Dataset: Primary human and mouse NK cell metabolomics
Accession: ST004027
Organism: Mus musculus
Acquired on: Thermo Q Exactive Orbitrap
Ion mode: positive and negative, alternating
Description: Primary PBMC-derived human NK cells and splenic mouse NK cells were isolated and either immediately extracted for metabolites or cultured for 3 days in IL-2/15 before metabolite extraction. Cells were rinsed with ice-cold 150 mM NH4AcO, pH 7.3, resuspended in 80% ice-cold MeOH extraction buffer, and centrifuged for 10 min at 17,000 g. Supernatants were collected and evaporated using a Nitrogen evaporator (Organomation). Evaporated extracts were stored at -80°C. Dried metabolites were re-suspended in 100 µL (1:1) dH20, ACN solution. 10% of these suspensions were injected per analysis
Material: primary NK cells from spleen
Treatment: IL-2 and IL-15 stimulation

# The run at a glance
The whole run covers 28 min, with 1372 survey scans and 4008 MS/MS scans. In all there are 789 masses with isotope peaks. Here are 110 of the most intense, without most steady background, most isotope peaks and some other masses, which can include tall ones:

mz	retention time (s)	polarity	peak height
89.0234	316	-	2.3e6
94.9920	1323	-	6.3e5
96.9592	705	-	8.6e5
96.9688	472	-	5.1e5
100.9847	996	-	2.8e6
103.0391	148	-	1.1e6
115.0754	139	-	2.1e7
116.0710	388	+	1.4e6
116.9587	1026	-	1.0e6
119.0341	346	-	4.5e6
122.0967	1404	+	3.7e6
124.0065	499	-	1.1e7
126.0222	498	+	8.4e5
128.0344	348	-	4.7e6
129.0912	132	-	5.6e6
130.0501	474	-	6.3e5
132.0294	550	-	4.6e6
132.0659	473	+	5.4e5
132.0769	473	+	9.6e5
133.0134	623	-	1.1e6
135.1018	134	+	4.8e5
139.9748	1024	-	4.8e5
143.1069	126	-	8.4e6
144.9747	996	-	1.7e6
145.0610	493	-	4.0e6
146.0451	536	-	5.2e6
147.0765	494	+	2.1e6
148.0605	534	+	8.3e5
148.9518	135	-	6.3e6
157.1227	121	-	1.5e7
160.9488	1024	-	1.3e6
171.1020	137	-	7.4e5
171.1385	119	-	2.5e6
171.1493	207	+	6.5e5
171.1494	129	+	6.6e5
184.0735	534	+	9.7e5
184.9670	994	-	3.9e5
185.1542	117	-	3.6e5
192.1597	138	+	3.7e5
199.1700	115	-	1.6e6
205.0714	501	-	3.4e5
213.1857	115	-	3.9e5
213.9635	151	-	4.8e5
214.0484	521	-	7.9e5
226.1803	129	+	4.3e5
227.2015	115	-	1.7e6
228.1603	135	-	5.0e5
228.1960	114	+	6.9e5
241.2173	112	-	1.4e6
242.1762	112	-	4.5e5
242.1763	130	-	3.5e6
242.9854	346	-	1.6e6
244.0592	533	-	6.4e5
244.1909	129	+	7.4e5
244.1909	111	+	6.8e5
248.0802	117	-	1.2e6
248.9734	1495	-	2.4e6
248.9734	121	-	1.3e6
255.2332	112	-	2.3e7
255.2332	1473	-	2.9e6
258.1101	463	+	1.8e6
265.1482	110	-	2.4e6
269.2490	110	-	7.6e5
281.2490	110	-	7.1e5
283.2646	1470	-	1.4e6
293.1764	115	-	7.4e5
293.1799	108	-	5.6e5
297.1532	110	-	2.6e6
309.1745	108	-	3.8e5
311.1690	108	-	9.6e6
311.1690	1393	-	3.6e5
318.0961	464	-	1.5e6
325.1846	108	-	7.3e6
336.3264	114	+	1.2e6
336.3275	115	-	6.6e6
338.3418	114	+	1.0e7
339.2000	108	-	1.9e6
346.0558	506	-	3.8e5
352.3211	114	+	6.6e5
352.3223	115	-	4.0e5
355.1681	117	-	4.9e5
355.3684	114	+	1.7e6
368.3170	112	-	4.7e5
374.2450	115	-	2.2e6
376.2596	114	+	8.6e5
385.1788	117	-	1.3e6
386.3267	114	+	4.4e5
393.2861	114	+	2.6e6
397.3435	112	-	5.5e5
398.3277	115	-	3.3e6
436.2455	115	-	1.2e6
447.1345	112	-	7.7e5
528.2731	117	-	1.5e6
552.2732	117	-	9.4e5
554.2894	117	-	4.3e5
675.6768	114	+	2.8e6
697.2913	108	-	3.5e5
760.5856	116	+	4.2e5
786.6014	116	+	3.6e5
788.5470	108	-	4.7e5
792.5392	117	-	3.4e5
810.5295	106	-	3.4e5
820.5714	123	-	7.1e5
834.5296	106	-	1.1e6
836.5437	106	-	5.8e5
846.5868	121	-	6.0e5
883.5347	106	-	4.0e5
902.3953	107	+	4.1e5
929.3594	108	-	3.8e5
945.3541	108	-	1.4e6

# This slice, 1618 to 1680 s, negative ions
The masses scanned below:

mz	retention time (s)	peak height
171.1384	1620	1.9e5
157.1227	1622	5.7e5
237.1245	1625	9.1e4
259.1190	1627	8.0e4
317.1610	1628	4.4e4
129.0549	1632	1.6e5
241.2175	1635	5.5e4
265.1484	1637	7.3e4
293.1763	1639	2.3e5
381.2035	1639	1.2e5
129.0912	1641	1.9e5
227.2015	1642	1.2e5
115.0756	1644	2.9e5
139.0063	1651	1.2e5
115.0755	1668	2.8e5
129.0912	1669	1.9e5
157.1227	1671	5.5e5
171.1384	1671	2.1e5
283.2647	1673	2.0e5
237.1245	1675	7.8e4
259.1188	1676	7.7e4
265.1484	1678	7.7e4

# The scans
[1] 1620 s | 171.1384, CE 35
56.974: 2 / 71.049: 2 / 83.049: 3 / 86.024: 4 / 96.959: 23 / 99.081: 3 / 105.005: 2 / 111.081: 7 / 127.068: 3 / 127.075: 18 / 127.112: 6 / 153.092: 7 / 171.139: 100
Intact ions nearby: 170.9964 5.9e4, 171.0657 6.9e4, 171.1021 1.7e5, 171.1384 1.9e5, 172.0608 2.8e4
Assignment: Ion formula probably C10H19O2-. The spectrum may be mixed.
Fragment ions:
171.139 precursor
127.112 C8H15O-
127.075 C7H11O2-
111.081 C7H11O-
99.081 C6H11O-
83.049 C5H7O-
71.049 C4H7O-

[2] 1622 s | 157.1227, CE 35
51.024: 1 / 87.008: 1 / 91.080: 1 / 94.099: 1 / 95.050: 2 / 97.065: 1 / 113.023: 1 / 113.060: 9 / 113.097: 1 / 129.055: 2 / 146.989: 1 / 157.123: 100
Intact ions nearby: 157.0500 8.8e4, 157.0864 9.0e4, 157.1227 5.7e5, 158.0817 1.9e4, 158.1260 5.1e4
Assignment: Candidate ion formulas, none certain: C9H17O2-, score 0.66. The first would be C9H18O2 as [M-H]-. If C9H17O2-: assigned ions: 113.097 C7H13O-, 113.060 C6H9O2-, 97.065 C6H9O-, 95.050 C6H7O-, 51.024 C4H3-. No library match.

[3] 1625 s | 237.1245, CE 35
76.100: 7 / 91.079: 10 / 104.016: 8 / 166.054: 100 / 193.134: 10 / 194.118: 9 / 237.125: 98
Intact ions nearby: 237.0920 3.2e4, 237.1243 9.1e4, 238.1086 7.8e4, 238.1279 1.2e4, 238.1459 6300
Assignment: Candidate ion formulas, none certain: C12H17N2O3-, score 0.86. The first would be C12H18N2O3 as [M-H]-. If C12H17N2O3-: peaks explained: 194.118 C11H16NO2-, 193.134 C11H17N2O-, 91.079 C4H11O2-. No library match.

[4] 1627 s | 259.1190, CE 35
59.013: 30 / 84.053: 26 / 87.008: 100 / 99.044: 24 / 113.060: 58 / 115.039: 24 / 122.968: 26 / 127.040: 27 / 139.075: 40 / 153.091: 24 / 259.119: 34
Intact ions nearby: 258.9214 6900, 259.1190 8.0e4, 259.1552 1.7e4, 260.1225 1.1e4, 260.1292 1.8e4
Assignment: Mass differences fit C6H10O4 to 113.060. Candidate ion formulas, none certain: C12H19O6-, score 0.87; C13H15N4O2-, score 0.09. The first would be C12H20O6 as [M-H]-. If C12H19O6-: assigned ions: 153.091 C9H13O2-, 139.075 C8H11O2-, 127.040 C6H7O3-, 115.039 C5H7O3-, 113.060 C6H9O2-, 99.044 C5H7O2-, 87.008 C3H3O3-, 59.013 C2H3O2-. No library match.

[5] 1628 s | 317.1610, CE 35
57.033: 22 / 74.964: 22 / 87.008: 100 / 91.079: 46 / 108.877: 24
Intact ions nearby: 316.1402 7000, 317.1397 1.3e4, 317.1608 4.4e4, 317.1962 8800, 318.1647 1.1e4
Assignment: Candidate ion formulas, none certain: C15H25O7-, score 0.83; C14H26N2O4P-, score 0.11. The first would be C15H26O7 as [M-H]-. If C15H25O7-: assigned ions: 91.079 C4H11O2-, 87.008 C3H3O3-, 57.033 C3H5O-. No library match.

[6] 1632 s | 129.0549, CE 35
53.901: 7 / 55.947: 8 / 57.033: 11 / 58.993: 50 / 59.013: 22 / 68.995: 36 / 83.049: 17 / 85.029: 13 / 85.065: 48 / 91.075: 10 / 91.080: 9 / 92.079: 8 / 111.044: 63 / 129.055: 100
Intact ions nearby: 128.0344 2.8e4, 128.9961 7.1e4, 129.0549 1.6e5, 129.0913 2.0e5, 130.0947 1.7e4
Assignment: Ion formula probably C6H9O3-. The spectrum may be mixed.
Fragment ions:
129.055 precursor
111.044 C6H7O2-
85.065 C5H9O-
85.029 C4H5O2-
83.049 C5H7O-
59.013 C2H3O2-
57.033 C3H5O-

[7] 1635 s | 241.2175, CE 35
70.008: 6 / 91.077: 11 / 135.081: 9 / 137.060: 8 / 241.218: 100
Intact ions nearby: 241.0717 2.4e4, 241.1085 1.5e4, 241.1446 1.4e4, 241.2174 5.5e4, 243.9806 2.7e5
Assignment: Ion formula C15H29O2-; adduct and structure open. The spectrum may be mixed.

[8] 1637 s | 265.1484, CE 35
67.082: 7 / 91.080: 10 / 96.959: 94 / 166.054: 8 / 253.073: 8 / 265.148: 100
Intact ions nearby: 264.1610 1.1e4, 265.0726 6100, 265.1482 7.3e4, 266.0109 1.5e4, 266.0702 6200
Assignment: Ion formula probably C12H25O4S-.
Fragment ions:
265.148 precursor
96.959 HO4S-

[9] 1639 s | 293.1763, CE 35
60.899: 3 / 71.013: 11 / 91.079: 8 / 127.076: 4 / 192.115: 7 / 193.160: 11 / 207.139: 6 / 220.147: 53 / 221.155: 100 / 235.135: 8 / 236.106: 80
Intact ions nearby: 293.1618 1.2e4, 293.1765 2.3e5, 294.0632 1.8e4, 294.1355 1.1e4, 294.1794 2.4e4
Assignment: Tentatively CC(C)(C)C1=CC(O)(CCC(=O)O)C=C(C(C)(C)C)C1=O or a related isomer (C17H26O4, [M-H]-).
Fragment ions:
235.135 C14H19O3-
221.155 C14H21O2-
207.139 C13H19O2-
193.160 C13H21O-
127.076 C7H11O2-
91.079 C4H11O2-
71.013 C3H3O2-
Structure candidates for C17H26O4 [M-H]-, most likely first:
CC(C)(C)C1=CC(O)(CCC(=O)O)C=C(C(C)(C)C)C1=O, p=0.34
2-(3,5-ditert-butyl-4-hydroxyphenoxy)propanoic acid, CC(Oc1cc(C(C)(C)C)c(O)c(C(C)(C)C)c1)C(=O)O, p=0.10
none of these, p=0.56

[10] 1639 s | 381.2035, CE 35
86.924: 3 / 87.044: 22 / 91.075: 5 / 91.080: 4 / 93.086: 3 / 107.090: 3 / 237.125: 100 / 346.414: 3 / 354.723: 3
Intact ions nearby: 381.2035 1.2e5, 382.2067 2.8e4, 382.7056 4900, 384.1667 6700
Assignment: Fragments with one fitting formula: 87.044 C4H7O2-. Candidate ion formulas, none certain: C19H29N2O6-, score 0.34. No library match.

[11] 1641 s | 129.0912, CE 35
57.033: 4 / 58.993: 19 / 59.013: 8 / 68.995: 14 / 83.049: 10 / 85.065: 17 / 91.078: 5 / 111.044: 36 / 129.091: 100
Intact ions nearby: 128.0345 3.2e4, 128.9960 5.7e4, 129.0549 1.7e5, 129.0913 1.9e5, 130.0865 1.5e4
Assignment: Ion C7H13O2-, likely [M-H]- of C7H14O2; structure open. The spectrum may be mixed.

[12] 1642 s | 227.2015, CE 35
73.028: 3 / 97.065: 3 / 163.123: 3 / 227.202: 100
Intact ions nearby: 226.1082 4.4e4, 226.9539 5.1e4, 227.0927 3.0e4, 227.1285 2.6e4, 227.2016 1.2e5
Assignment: Ion formula probably C14H27O2-. The spectrum may be mixed.
Fragment ions:
227.202 precursor
97.065 C6H9O-
73.028 C3H5O2-
Structure candidates for C14H28O2 [M-H]-, most likely first:
Hexyl octanoate, CCCCCCCC(=O)OCCCCCC, p=0.10
none of these, p=0.90

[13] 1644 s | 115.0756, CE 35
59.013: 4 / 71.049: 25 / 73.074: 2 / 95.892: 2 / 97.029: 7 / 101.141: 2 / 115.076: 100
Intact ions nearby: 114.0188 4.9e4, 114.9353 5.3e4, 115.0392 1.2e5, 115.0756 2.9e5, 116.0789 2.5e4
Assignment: Mass differences fit C4H8 to 59.013. Candidate ion formulas, none certain: C6H11O2-, score 0.60. The first would be C6H12O2 as [M-H]-. If C6H11O2-: fragment formulas: 71.049 C4H7O-, 59.013 C2H3O2-. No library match.

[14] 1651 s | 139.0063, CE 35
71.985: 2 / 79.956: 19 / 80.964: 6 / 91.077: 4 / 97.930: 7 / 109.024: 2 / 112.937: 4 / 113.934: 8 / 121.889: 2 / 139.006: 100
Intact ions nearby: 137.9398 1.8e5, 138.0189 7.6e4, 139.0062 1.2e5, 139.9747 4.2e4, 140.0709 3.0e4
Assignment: Likely inorganic or metal-containing ion.

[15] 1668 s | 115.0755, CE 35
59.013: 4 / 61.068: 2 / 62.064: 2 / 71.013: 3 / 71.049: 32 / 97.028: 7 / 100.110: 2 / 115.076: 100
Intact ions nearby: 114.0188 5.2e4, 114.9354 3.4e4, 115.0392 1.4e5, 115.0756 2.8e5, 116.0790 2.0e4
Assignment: Mass differences fit C4H8 to 59.013. Candidate ion formulas, none certain: C6H11O2-, score 0.62. The first would be C6H12O2 as [M-H]-. If C6H11O2-: fragments: 71.049 C4H7O-, 71.013 C3H3O2-, 59.013 C2H3O2-. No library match.

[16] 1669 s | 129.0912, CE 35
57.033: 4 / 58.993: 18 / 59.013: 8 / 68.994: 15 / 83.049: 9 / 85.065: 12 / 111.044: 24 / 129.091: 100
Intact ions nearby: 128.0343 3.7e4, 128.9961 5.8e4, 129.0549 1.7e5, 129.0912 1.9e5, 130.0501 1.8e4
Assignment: Ion C7H13O2-, likely [M-H]- of C7H14O2; structure open. The spectrum may be mixed.

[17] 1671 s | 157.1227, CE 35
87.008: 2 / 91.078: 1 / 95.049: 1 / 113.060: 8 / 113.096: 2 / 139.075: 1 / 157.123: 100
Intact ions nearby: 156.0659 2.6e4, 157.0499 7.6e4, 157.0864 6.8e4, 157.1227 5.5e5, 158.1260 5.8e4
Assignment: Candidate ion formulas, none certain: C9H17O2-, score 0.70. The first would be C9H18O2 as [M-H]-. If C9H17O2-: assigned ions: 113.096 C7H13O-, 113.060 C6H9O2-, 95.049 C6H7O-, 91.078 C4H11O2-. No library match.

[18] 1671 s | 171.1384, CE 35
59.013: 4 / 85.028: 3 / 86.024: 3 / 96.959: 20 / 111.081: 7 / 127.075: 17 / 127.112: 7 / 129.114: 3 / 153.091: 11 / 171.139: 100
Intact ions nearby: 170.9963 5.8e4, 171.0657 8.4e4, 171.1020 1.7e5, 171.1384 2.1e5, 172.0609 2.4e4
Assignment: Ion formula probably C10H19O2-. The spectrum may be mixed.
Fragment ions:
171.139 precursor
127.112 C8H15O-
127.075 C7H11O2-
111.081 C7H11O-
85.028 C4H5O2-
59.013 C2H3O2-

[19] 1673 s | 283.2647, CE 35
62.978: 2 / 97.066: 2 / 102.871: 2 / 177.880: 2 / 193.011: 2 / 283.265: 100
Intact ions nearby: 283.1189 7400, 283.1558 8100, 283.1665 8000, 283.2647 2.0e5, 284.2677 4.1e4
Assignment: Ion formula probably C18H35O2-.

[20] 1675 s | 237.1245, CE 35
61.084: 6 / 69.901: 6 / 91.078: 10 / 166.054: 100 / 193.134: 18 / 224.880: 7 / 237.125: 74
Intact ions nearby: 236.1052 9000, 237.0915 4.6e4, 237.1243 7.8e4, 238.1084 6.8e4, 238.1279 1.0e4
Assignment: Mass differences fit CO2 to 193.134. Candidate ion formulas, none certain: C12H17N2O3-, score 0.82. The first would be C12H18N2O3 as [M-H]-. If C12H17N2O3-: fragment formulas: 193.134 C11H17N2O-, 91.078 C4H11O2-. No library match.

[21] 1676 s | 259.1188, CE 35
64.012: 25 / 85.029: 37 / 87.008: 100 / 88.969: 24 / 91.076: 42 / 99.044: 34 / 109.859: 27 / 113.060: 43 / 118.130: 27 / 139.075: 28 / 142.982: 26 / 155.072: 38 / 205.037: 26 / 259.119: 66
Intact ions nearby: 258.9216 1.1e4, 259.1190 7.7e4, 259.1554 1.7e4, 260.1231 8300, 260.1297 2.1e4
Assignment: Mass differences fit C6H10O4 to 113.060. Candidate ion formulas, none certain: C12H19O6-, score 0.79. If C12H19O6-: fragment formulas: 155.072 C8H11O3-, 113.060 C6H9O2-, 99.044 C5H7O2-, 91.076 C4H11O2-, 87.008 C3H3O3-, 85.029 C4H5O2-. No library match.

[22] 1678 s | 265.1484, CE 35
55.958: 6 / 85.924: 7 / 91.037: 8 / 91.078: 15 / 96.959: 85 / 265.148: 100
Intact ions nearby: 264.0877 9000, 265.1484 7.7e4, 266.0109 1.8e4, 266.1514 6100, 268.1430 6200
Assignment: Ion formula probably C12H25O4S-.
Fragment ions:
265.148 precursor
96.959 HO4S-
91.078 C4H11O2-

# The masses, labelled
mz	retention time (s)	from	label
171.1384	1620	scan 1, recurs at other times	tentatively C10H19O2- (the spectrum may be mixed) (perhaps background, or a peak's tail)
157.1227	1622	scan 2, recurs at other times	unassigned (perhaps background, or a peak's tail)
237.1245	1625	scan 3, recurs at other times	unassigned (perhaps background, or a peak's tail)
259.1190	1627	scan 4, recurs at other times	unassigned (perhaps background, or a peak's tail)
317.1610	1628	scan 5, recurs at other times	unassigned (perhaps background, or a peak's tail)
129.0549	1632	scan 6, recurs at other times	tentatively C6H9O3- (the spectrum may be mixed) (perhaps background, or a peak's tail)
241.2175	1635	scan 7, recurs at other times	probably C15H29O2- (the spectrum may be mixed) (perhaps background, or a peak's tail)
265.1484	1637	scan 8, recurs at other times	tentatively C12H25O4S- (perhaps background, or a peak's tail)
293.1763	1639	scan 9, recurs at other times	tentatively CC(C)(C)C1=CC(O)(CCC(=O)O)C=C(C(C)(C)C)C1=O or an isomer, C17H26O4 [M-H]-, usually a lab contaminant (perhaps background, or a peak's tail)
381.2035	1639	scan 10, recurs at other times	unassigned (perhaps background, or a peak's tail)
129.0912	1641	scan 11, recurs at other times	probably C7H14O2 [M-H]- (the spectrum may be mixed) (perhaps background, or a peak's tail)
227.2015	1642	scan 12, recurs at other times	tentatively C14H27O2- (the spectrum may be mixed) (perhaps background, or a peak's tail)
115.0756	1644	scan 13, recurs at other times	unassigned (perhaps background, or a peak's tail)
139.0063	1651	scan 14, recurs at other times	probably an inorganic or metal-containing ion (perhaps background, or a peak's tail)
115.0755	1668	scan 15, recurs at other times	unassigned (perhaps background, or a peak's tail)
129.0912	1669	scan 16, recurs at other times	probably C7H14O2 [M-H]- (the spectrum may be mixed) (perhaps background, or a peak's tail)
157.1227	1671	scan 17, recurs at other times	unassigned (perhaps background, or a peak's tail)
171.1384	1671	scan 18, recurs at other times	tentatively C10H19O2- (the spectrum may be mixed) (perhaps background, or a peak's tail)
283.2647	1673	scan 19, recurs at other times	tentatively C18H35O2- (perhaps background, or a peak's tail)
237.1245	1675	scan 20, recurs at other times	unassigned (perhaps background, or a peak's tail)
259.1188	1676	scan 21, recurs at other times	unassigned (perhaps background, or a peak's tail)
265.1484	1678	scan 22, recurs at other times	tentatively C12H25O4S- (perhaps background, or a peak's tail)